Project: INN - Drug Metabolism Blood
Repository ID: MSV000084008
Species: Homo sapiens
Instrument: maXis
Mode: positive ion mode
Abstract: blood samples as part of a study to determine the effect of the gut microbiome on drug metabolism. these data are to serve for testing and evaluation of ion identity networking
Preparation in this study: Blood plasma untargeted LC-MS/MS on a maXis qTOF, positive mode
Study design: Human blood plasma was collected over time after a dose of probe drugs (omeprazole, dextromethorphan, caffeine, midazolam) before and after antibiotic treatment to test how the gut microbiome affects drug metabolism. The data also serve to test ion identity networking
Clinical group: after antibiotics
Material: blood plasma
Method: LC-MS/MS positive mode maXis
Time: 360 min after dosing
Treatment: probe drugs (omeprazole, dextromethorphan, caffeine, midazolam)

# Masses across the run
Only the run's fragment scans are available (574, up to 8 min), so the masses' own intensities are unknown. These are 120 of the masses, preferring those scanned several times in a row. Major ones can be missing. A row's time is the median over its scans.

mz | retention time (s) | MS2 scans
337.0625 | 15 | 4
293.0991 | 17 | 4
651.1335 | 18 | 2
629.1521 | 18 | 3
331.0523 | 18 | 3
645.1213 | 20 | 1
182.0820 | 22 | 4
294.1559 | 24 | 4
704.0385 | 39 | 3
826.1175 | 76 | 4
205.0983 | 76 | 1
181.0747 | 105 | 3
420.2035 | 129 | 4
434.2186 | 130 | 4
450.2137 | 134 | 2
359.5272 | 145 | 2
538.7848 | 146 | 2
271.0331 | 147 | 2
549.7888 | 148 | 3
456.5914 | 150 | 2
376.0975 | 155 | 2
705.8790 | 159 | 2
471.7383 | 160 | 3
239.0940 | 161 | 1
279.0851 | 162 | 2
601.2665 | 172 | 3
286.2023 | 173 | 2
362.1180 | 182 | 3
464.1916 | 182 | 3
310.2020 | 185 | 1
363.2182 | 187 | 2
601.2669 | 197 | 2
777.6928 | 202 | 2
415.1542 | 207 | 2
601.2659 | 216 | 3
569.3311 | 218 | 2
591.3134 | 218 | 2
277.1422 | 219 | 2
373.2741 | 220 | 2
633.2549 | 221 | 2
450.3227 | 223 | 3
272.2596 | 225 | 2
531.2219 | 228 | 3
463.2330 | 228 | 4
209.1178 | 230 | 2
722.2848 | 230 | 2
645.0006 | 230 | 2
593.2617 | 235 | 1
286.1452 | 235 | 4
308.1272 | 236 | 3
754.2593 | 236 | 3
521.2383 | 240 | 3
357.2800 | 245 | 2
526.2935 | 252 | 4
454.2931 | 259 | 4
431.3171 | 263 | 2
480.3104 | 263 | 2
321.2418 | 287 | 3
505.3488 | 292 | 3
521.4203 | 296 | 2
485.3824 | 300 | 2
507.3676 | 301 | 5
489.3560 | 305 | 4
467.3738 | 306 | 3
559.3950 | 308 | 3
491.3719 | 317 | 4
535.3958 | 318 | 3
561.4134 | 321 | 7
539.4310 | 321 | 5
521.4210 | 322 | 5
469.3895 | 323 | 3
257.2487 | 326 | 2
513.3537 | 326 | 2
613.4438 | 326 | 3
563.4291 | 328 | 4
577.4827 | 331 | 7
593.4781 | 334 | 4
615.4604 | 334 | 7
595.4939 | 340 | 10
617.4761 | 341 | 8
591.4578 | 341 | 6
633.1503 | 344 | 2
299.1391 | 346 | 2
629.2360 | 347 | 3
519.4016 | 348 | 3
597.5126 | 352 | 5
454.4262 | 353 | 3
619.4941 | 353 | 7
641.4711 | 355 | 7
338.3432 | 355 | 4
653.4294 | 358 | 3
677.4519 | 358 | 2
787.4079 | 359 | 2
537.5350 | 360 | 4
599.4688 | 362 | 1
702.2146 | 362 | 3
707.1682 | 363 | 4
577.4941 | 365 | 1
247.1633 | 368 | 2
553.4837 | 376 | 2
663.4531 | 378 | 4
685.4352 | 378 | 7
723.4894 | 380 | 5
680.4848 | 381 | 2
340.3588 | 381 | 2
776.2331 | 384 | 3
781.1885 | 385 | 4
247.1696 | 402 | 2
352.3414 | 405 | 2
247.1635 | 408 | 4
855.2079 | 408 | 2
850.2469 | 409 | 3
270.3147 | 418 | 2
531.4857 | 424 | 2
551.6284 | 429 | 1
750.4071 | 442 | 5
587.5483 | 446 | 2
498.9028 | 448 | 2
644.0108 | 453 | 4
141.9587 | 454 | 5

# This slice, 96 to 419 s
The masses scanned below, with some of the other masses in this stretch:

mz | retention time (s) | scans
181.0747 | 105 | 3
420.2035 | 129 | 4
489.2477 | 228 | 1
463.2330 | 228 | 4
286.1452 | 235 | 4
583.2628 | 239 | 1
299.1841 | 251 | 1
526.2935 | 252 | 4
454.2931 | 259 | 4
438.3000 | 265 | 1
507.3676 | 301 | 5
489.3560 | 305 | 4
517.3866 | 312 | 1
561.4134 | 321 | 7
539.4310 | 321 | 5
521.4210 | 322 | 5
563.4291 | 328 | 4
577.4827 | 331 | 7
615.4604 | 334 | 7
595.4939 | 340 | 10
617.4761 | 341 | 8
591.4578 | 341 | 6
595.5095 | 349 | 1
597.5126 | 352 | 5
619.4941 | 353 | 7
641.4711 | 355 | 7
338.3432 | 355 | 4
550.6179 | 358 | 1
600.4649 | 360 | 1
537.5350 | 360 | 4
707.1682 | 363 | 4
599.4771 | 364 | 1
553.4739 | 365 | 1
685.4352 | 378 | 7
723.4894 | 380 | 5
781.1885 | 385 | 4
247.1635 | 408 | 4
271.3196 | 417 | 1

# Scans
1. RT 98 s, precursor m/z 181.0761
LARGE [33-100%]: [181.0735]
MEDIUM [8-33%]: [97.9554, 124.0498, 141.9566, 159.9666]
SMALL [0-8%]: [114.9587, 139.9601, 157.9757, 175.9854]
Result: Likely inorganic or metal-containing ion. A better scan would help confirm this.

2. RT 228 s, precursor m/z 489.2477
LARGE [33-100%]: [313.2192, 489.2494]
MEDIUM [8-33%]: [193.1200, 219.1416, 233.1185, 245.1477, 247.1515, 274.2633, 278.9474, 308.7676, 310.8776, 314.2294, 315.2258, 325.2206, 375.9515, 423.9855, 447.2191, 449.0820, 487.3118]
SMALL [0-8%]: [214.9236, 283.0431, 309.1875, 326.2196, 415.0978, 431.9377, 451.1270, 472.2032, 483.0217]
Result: Tentative composition C27H37O8+.

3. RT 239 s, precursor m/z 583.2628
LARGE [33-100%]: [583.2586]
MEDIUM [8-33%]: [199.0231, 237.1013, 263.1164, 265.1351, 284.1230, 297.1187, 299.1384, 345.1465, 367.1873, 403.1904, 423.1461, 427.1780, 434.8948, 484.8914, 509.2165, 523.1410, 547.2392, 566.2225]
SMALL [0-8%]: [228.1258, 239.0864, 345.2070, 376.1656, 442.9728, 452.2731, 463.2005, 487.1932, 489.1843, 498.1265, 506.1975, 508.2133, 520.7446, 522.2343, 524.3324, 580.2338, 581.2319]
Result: Tentative composition C33H35N4O6+. A better scan would help confirm this.
Assigned peaks: 237.1013: C15H13N2O+; 239.0864: C19H11+; 265.1351: C17H17N2O+; 284.1230: C12H18N3O5+; 297.1187: C12H17N4O5+; 452.2731: C30H34N3O+; 487.1932: C27H27N4O5+ (loss of C6H8O); 489.1843: C31H25N2O4+; 506.1975: C32H28NO5+ (loss of CH7N3O); 508.2133: C32H30NO5+ (loss of CH5N3O); 509.2165: C30H29N4O4+ (loss of C3H6O2); 522.2343: C32H32N3O4+ (loss of CH3NO2); 547.2392: C33H31N4O4+ (loss of 2 H2O); 566.2225: C33H32N3O6+ (loss of NH3); 583.2586: C33H35N4O6+ precursor

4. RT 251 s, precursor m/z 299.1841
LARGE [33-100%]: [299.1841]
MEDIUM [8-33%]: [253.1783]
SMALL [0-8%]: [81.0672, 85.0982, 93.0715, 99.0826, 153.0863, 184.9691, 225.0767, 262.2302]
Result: Precursor loses CH2O2 to 253.1783. By mass alone: 93.0715 C7H9+.

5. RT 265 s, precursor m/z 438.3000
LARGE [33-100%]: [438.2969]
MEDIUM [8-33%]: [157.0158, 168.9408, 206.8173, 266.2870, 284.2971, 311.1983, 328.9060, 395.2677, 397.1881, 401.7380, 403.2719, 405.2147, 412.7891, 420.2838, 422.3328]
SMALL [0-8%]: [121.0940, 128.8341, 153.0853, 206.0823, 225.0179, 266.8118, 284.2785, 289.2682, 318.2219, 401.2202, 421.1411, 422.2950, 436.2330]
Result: Tentative composition C21H45NO6P+. A better scan would help confirm this.

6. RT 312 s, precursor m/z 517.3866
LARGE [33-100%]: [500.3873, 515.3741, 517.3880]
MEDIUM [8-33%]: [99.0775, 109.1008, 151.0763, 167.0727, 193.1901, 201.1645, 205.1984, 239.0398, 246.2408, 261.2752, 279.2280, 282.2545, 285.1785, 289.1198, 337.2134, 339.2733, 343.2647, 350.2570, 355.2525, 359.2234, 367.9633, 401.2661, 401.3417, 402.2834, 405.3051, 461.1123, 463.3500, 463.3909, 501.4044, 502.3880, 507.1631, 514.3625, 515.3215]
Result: Tentative composition C32H53O5+. A better scan would help confirm this.

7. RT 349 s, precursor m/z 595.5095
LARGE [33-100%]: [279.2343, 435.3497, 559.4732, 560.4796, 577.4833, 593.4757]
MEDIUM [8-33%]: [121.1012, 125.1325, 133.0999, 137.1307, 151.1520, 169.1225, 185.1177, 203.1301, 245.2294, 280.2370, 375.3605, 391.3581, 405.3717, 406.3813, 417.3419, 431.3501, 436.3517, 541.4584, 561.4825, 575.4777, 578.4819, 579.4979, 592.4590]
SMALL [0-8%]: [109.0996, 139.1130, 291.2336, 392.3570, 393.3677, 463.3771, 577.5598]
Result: Precursor loses NH3 to 578.4819. By mass alone: 125.1325 C9H17+.

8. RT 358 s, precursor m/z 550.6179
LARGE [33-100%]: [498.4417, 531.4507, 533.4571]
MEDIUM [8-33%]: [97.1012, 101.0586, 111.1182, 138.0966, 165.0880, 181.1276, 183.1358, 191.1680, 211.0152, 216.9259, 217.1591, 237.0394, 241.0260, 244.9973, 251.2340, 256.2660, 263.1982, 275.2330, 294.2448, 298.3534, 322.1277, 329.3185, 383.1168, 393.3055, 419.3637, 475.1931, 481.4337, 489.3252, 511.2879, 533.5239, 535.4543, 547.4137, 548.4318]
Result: By mass alone: 111.1182 C8H15+, 97.1012 C7H13+.

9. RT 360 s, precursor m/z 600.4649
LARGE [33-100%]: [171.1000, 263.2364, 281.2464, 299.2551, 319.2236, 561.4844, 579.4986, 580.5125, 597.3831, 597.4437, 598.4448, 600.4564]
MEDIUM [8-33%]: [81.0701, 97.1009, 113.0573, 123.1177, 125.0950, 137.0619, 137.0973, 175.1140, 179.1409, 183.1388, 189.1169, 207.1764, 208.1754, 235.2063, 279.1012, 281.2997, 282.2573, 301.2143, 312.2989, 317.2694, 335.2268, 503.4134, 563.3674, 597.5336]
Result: By mass alone: 123.1177 C9H15+, 97.1009 C7H13+.

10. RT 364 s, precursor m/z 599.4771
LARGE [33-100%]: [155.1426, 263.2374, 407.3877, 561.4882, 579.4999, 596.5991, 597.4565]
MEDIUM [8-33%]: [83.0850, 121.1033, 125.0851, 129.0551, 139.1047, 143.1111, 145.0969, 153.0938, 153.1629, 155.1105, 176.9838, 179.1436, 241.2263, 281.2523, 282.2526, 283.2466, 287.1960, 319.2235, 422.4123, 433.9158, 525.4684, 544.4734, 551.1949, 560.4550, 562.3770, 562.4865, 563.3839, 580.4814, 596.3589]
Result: By mass alone: 153.1629 C11H21+, 83.0850 C6H11+.

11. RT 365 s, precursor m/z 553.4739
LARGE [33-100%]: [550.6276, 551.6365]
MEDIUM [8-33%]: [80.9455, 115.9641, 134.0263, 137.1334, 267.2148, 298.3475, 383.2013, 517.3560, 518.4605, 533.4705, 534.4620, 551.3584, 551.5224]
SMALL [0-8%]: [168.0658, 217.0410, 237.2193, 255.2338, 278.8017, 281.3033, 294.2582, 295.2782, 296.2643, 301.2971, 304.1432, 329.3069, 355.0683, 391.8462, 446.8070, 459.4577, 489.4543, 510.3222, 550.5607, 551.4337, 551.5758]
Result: Precursor loses HF to 533.4705. By mass alone: 137.1334 C10H17+.

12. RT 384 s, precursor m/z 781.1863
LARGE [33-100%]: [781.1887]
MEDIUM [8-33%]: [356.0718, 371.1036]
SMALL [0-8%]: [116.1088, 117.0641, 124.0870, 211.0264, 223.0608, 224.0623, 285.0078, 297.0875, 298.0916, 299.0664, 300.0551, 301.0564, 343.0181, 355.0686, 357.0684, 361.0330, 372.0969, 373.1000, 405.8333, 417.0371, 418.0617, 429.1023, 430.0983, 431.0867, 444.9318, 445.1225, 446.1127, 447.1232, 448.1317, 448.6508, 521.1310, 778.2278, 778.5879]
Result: By mass alone: 117.0641 C4H9N2O2+, 116.1088 C6H14NO+.

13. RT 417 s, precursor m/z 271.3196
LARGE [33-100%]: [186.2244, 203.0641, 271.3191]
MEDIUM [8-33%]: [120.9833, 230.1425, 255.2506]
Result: Tentative composition C18H40N+. The selected precursor is its M+1 isotope peak.

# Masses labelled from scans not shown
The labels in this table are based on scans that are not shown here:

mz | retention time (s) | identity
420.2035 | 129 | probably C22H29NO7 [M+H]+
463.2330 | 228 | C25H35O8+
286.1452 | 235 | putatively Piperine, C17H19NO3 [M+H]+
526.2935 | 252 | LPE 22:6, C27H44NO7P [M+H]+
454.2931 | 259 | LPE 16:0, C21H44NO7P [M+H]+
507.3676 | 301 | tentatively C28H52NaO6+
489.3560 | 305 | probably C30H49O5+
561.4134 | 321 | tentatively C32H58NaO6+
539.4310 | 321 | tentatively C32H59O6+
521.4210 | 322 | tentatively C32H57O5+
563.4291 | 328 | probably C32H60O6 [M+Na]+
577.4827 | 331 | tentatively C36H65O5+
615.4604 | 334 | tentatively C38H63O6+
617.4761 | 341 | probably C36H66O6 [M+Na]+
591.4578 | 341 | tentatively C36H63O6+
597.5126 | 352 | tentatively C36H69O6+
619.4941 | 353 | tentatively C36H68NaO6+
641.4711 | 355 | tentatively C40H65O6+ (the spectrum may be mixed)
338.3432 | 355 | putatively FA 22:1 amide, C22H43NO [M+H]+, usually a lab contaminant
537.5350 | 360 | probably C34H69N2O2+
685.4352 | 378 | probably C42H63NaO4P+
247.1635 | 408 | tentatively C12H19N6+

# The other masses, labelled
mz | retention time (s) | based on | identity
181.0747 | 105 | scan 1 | probably an inorganic or metal-containing ion
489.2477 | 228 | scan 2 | tentatively C27H37O8+
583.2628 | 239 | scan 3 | tentatively C33H35N4O6+
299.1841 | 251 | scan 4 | not assigned
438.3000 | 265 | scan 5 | tentatively C21H45NO6P+
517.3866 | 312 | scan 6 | tentatively C32H53O5+
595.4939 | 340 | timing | probably [M+H]+ of the molecule that gives 617.4761 (C36H66O6)
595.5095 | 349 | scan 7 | not assigned
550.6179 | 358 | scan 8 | not assigned
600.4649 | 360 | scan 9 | not assigned
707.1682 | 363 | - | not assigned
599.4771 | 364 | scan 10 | not assigned
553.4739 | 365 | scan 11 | not assigned
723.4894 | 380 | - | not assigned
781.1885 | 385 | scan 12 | not assigned
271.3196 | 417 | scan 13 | perhaps an isotope peak of C18H40N+

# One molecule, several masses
- At 341 s, 2 masses probably come from one molecule, C36H66O6: 617.4761 [M+Na]+ and 595.4939 [M+H]+.